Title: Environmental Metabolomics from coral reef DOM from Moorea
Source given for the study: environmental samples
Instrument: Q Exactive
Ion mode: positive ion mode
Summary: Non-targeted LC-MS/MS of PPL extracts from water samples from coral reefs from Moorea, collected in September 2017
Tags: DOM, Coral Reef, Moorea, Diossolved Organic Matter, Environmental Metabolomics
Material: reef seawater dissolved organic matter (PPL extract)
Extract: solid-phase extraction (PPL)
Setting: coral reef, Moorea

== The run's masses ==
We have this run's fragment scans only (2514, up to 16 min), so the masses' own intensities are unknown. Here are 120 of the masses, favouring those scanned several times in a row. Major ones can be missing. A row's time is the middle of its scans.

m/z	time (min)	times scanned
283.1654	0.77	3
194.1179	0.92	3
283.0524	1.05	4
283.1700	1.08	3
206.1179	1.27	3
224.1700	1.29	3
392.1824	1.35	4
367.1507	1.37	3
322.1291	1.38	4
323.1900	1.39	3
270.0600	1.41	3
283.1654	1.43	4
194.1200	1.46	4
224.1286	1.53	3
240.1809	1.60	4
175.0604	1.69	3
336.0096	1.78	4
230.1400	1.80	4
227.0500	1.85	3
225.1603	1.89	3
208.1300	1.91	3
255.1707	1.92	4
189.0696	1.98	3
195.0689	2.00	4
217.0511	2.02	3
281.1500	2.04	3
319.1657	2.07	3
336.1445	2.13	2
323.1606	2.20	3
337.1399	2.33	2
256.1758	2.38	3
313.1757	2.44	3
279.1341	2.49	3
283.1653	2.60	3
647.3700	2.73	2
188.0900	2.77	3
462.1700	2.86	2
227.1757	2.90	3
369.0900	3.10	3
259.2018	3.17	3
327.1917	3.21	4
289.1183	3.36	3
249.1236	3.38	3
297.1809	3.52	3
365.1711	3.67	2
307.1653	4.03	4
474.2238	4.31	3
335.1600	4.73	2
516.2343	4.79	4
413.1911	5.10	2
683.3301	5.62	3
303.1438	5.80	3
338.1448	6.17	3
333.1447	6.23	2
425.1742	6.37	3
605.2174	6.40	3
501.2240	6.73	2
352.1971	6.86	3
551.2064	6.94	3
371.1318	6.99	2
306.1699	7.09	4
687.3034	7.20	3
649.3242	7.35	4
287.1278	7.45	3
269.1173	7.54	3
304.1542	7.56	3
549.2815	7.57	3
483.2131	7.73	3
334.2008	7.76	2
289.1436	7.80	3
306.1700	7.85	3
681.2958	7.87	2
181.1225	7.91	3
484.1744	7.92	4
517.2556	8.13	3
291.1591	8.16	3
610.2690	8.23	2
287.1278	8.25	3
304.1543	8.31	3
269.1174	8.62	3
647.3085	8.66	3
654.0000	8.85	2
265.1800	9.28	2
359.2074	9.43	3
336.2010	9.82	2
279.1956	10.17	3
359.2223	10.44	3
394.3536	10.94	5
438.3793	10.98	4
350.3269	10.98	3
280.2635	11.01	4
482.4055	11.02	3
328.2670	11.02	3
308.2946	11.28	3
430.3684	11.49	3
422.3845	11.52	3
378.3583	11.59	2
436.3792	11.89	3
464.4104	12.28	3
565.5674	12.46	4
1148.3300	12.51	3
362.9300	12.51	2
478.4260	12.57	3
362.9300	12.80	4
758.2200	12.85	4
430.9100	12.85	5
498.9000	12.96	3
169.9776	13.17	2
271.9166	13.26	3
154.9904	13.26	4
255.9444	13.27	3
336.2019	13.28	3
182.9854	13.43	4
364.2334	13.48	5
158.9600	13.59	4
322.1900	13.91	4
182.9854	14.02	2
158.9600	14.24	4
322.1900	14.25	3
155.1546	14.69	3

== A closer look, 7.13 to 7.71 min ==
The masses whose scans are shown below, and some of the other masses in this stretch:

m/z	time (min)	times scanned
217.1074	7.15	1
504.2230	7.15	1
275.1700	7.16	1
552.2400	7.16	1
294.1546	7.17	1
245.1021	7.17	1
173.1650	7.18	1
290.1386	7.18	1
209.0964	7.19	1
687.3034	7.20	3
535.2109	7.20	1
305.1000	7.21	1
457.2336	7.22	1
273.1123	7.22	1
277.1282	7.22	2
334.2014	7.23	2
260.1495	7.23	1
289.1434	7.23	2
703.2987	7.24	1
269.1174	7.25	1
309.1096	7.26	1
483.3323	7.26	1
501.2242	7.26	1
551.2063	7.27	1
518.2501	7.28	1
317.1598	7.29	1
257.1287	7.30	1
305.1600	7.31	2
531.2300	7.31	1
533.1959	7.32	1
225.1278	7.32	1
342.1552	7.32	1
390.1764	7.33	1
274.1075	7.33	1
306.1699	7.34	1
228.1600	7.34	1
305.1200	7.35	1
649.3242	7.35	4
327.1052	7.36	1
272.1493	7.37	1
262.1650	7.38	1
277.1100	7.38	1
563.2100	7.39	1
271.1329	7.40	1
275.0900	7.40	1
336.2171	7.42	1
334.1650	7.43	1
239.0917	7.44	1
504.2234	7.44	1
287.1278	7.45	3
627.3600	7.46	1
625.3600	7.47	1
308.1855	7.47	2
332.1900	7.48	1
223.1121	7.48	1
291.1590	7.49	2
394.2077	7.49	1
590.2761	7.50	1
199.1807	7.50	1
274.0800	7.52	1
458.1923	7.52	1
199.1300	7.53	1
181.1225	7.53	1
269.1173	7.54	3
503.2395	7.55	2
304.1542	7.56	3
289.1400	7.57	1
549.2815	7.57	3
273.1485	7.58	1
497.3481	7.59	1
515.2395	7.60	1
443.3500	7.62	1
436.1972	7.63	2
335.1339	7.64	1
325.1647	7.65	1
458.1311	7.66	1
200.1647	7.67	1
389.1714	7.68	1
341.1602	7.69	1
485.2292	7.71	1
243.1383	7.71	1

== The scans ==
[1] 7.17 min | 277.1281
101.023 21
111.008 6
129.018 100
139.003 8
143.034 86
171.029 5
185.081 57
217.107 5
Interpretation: [M+H]+ of C12H20O7; best candidate, uncertain: CCCCOC(=O)CC(O)(CC(=O)OC)C(=O)OC. Likely class: Carboxylic acids and derivatives.
Chance of each structure for C12H20O7 [M+H]+:
- CCCCOC(=O)CC(O)(CC(=O)OC)C(=O)OC, p=0.50
- none of these, p=0.50

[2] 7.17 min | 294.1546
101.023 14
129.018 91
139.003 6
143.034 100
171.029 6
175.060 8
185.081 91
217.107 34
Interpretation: Elutes with scan 1, and together they fit one molecule, C12H20O7, as [M+H]+ there and [M+NH4]+ here. [M+NH4]+ of C12H20O7; best candidate, uncertain: CCCCOC(=O)CC(O)(CC(=O)OC)C(=O)OC. Likely class: Carboxylic acids and derivatives.
Chance of each structure for C12H20O7 [M+NH4]+:
- CCCCOC(=O)CC(O)(CC(=O)OC)C(=O)OC, p=0.64
- none of these, p=0.36

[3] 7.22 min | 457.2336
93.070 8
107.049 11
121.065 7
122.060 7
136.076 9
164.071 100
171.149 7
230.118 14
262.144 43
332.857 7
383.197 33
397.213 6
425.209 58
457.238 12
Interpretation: The ion is C25H33N2O6+.

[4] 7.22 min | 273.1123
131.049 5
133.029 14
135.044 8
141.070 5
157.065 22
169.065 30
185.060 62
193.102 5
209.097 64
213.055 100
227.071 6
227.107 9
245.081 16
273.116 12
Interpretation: Fragments: 213.055 C13H9O3+, 209.097 C15H13O+, 185.060 C12H9O2+. The ion is C16H17O4+.

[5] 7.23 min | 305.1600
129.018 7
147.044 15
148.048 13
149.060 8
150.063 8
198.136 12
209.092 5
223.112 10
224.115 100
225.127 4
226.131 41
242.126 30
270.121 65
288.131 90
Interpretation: The ion is C14H25O7+. This scan alone may not settle the call. Much of the strong signal is not assigned to this ion.

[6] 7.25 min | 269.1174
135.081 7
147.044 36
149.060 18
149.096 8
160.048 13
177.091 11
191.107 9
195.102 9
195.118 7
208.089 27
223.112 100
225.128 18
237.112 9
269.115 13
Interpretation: The ion is C17H17O3+.

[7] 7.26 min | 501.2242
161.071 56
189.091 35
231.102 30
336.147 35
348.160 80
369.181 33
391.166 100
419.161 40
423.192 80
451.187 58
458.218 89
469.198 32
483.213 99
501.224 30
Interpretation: Likely formula C26H32N2O8 ([M+H]+, ion C26H33N2O8+).

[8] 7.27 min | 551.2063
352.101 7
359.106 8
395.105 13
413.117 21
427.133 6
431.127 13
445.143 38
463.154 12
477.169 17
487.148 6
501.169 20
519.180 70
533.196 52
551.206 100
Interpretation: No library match. Tentative formulas, best first: C29H32ClN4O5+ 0.15. Neutral losses: H2O to 533.196, CH4O to 519.180.

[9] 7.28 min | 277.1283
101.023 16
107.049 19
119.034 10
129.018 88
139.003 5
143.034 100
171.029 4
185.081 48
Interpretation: Peaks explained: 185.081 C9H13O4+, 143.034 C6H7O4+, 129.018 C5H5O4+, 119.034 C4H7O4+, 107.049 C7H7O+, 101.023 C4H5O3+. Likely formula C12H20O7 ([M+H]+, ion C12H21O7+). Likely class: Carboxylic acids and derivatives.
Chance of each structure for C12H20O7 [M+H]+:
- CCCCOC(=O)CC(O)(CC(=O)OC)C(=O)OC, p=0.50
- none of these, p=0.50

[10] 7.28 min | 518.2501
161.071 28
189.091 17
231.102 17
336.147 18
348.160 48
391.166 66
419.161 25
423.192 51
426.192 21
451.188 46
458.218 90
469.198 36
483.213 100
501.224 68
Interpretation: Elutes with scan 7, and together they fit one molecule, C26H32N2O8, as [M+H]+ there and [M+NH4]+ here. So this ion is probably C26H36N3O8+.

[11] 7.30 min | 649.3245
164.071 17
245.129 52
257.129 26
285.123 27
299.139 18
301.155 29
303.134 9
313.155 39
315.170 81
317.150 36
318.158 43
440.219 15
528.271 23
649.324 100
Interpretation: Likely formula C35H44N4O8 ([M+H]+, ion C35H45N4O8+). Likely class: Tetrapyrroles and derivatives.

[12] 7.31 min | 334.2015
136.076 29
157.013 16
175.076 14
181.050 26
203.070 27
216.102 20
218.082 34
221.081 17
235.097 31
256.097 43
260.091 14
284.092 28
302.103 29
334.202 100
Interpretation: The ion is C19H28NO4+. This scan alone may not settle the call.

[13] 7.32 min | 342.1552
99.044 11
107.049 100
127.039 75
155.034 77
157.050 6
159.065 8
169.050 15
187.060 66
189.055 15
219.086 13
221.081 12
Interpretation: Assigned product ions: 155.034 C7H7O4+, 127.039 C6H7O3+, 107.049 C7H7O+. Likely formula C16H20O7 ([M+NH4]+, ion C16H24NO7+).

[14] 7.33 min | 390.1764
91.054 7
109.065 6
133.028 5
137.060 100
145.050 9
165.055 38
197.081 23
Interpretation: Likely formula C17H24O9 ([M+NH4]+, ion C17H28NO9+).

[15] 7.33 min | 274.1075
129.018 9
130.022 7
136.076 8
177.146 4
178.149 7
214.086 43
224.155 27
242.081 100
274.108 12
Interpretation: Peaks explained: 242.081 C14H12NO3+, 214.086 C13H12NO2+, 136.076 C8H10NO+, 129.018 C5H5O4+. Likely formula C15H15NO4 ([M+H]+, ion C15H16NO4+).

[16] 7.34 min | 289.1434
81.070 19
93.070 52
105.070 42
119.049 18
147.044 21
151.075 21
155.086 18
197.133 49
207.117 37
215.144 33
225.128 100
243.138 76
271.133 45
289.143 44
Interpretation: The ion is C17H21O4+.

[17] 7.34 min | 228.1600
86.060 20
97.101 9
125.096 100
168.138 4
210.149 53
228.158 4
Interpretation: Likely formula C12H21NO3 ([M+H]+, ion C12H22NO3+).

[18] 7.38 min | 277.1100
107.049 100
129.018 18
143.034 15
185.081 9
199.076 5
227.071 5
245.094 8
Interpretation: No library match. Tentative formulas, best first: C12H21O5S+ 0.17. By mass alone: 107.049 C7H7O+.

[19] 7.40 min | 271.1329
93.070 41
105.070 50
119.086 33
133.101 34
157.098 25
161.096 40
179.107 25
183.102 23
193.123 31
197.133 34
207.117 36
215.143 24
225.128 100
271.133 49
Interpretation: The ion is C17H19O3+.

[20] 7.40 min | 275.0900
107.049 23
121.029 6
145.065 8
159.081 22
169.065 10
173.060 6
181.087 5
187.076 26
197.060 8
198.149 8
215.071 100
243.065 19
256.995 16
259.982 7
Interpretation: Likely formula C15H14O5 ([M+H]+, ion C15H15O5+).

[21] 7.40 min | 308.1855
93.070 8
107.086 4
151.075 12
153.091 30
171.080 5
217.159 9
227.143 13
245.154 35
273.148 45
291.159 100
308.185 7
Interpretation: Assigned product ions: 291.159 C17H23O4+, 273.148 C17H21O3+. Likely formula C17H22O4 ([M+NH4]+, ion C17H26NO4+).

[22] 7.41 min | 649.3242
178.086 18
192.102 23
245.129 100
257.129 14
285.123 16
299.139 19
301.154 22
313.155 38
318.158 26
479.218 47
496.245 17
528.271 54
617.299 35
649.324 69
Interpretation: Likely formula C35H44N4O8 ([M+H]+, ion C35H45N4O8+). Likely class: Tetrapyrroles and derivatives.

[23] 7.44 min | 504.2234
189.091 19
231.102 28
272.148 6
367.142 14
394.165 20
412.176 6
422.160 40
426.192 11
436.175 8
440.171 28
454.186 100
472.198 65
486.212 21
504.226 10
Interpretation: Peaks explained: 472.198 C25H30NO8+, 454.186 C25H28NO7+, 422.160 C24H24NO6+. Likely formula C26H33NO9 ([M+H]+, ion C26H34NO9+).

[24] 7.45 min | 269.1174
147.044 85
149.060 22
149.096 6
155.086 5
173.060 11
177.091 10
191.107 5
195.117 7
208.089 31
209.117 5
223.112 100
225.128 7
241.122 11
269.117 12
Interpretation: Assigned product ions: 223.112 C16H15O+, 147.044 C9H7O2+. The ion is C17H17O3+.

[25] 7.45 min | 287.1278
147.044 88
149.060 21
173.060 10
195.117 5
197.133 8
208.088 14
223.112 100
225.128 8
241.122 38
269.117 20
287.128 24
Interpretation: Assigned ions: 241.122 C16H17O2+, 223.112 C16H15O+, 149.060 C9H9O2+, 147.044 C9H7O2+. The ion is C17H19O4+.

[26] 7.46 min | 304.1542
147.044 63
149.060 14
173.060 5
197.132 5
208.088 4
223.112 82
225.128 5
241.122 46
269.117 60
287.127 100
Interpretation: Assigned product ions: 287.127 C17H19O4+, 269.117 C17H17O3+, 241.122 C16H17O2+, 223.112 C16H15O+, 149.060 C9H9O2+, 147.044 C9H7O2+. The ion is C17H22NO4+.

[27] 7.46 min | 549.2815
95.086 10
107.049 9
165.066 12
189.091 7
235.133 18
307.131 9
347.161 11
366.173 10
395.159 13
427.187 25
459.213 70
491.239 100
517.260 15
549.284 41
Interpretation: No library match. Formula: undetermined. By mass alone: 107.049 C7H7O+, 95.086 C7H11+.

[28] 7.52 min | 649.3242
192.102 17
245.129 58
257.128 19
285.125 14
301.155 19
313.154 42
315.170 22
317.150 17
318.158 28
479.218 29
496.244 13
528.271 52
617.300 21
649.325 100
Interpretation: Likely formula C35H44N4O8 ([M+H]+, ion C35H45N4O8+). Likely class: Tetrapyrroles and derivatives.

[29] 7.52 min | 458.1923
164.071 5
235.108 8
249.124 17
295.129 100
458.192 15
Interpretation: Assigned product ions: 295.129 C14H19N2O5+, 249.124 C13H17N2O3+. The ion is C23H28N3O7+.

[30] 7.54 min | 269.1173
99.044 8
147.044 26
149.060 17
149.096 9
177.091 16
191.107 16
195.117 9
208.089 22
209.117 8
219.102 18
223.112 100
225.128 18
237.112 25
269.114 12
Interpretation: The ion is C17H17O3+.

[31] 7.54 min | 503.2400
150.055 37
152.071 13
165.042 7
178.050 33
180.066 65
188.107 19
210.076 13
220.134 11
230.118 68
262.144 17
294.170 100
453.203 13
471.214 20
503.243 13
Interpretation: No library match. Tentative formulas, best first: C26H35N2O8+ 0.21. Neutral losses: CH4O to 471.214. By mass alone: 152.071 C8H10NO2+.

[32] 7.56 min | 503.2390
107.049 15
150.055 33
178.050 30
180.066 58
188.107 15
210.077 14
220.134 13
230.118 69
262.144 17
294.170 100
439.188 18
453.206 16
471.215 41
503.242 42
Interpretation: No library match. Tentative formulas, best first: C26H35N2O8+ 0.76. Under C26H35N2O8+: assigned product ions: 294.170 C16H24NO4+, 230.118 C14H16NO2+.

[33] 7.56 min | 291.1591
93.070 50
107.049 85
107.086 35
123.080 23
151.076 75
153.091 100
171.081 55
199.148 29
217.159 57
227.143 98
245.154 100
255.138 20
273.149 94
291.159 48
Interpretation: Appears at about the same time as scan 21, and together they fit one molecule, C17H22O4, as [M+NH4]+ there and [M+H]+ here. The ion is then C17H23O4+.

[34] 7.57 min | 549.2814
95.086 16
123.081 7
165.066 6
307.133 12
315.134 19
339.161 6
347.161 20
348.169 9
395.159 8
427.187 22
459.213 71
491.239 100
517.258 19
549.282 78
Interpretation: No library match. Formula: undetermined. By mass alone: 123.081 C8H11O+, 95.086 C7H11+.

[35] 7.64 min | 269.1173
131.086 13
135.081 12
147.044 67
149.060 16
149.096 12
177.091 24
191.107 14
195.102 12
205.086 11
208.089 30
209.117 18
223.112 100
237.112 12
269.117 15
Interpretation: The ion is C17H17O3+.

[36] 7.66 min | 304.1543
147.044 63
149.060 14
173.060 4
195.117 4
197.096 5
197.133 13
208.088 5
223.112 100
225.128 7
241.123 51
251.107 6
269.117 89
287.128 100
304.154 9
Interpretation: Likely formula C17H18O4 ([M+NH4]+, ion C17H22NO4+).

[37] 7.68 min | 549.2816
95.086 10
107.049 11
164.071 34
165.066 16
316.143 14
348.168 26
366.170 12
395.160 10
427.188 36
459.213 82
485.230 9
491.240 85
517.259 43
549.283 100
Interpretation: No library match. Formula: undetermined. By mass alone: 107.049 C7H7O+, 95.086 C7H11+.

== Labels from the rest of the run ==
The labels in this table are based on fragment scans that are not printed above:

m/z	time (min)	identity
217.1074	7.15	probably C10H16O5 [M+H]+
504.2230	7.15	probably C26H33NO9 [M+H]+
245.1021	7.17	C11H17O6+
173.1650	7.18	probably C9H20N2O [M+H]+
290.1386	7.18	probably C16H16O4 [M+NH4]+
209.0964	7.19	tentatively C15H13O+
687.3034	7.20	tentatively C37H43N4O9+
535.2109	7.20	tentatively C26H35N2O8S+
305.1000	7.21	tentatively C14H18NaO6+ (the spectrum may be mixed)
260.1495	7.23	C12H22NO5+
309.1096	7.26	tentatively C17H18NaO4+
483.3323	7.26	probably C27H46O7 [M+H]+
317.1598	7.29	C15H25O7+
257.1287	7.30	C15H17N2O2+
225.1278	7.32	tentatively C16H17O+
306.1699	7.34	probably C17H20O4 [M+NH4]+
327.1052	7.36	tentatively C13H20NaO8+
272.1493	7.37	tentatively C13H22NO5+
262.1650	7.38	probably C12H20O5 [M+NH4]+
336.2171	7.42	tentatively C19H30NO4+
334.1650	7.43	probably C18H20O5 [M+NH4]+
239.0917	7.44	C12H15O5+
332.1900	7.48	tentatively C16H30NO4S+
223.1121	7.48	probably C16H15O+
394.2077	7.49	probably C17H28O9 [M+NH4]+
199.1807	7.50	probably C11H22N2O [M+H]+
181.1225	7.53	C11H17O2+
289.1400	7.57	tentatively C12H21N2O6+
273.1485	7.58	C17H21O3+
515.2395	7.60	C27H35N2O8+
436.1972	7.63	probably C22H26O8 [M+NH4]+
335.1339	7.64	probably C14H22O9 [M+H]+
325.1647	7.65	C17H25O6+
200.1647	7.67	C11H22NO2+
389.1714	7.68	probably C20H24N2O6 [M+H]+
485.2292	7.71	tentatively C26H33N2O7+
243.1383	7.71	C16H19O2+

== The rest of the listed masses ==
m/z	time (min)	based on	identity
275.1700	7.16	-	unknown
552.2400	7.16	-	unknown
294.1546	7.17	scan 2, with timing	probably [M+NH4]+ of the molecule that gives 277.1282 (tentatively CCCCOC(=O)CC(O)(CC(=O)OC)C(=O)OC), usually a lab contaminant
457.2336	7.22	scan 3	C25H33N2O6+
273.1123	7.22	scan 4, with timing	probably [M+H]+ of the molecule that gives 290.1386 (C16H16O4)
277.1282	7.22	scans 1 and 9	tentatively CCCCOC(=O)CC(O)(CC(=O)OC)C(=O)OC, C12H20O7 [M+H]+, usually a lab contaminant
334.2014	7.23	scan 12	probably C19H28NO4+
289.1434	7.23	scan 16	C17H21O4+
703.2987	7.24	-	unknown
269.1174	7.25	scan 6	C17H17O3+
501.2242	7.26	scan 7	probably C26H32N2O8 [M+H]+
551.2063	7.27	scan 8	unknown
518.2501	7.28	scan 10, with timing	probably [M+NH4]+ of the molecule that gives 501.2242 (C26H32N2O8)
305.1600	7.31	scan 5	probably C14H25O7+ (the spectrum may be mixed)
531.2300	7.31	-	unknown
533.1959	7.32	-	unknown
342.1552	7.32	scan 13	probably C16H20O7 [M+NH4]+
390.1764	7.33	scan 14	probably C17H24O9 [M+NH4]+
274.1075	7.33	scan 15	probably C15H15NO4 [M+H]+
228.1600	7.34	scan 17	probably C12H21NO3 [M+H]+
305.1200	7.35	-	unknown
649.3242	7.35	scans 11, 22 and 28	probably C35H44N4O8 [M+H]+
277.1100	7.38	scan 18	unknown
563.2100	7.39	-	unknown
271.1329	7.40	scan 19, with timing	probably [M+H-H2O]+ of the molecule that gives 306.1699 (C17H20O4)
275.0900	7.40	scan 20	probably C15H14O5 [M+H]+
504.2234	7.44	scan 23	probably C26H33NO9 [M+H]+
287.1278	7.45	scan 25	C17H19O4+
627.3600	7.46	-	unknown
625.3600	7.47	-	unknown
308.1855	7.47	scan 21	probably C17H22O4 [M+NH4]+
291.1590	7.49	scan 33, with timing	probably [M+H]+ of the molecule that gives 308.1855 (C17H22O4)
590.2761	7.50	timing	probably [2M+NH4]+ of the molecule that gives 304.1542 (C17H18O4)
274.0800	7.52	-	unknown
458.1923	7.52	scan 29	C23H28N3O7+
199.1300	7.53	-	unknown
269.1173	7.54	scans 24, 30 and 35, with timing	probably [M+H-H2O]+ of the molecule that gives 304.1542 (C17H18O4)
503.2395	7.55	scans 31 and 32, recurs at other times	unknown (perhaps background, or a peak's tail)
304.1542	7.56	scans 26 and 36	probably C17H18O4 [M+NH4]+
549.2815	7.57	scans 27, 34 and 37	unknown
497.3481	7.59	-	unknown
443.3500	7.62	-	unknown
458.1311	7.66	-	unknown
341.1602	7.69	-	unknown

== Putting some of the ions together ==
- At 7.18 min, 2 masses probably come from one molecule, C16H16O4: 290.1386 [M+NH4]+ and 273.1123 [M+H]+.
- At 7.22 min, 2 masses probably come from one molecule, tentatively CCCCOC(=O)CC(O)(CC(=O)OC)C(=O)OC (C12H20O7), usually a lab contaminant: 277.1282 [M+H]+ and 294.1546 [M+NH4]+.
- At 7.26 min, 2 masses probably come from one molecule, C26H32N2O8: 501.2242 [M+H]+ and 518.2501 [M+NH4]+.
- At 7.34 min, 2 masses probably come from one molecule, C17H20O4: 306.1699 [M+NH4]+ and 271.1329 [M+H-H2O]+.
- At 7.47 min, 2 masses probably come from one molecule, C17H22O4: 308.1855 [M+NH4]+ and 291.1590 [M+H]+.
- At 7.56 min, 3 masses probably come from one molecule, C17H18O4: 304.1542 [M+NH4]+, 269.1173 [M+H-H2O]+ and 590.2761 [2M+NH4]+.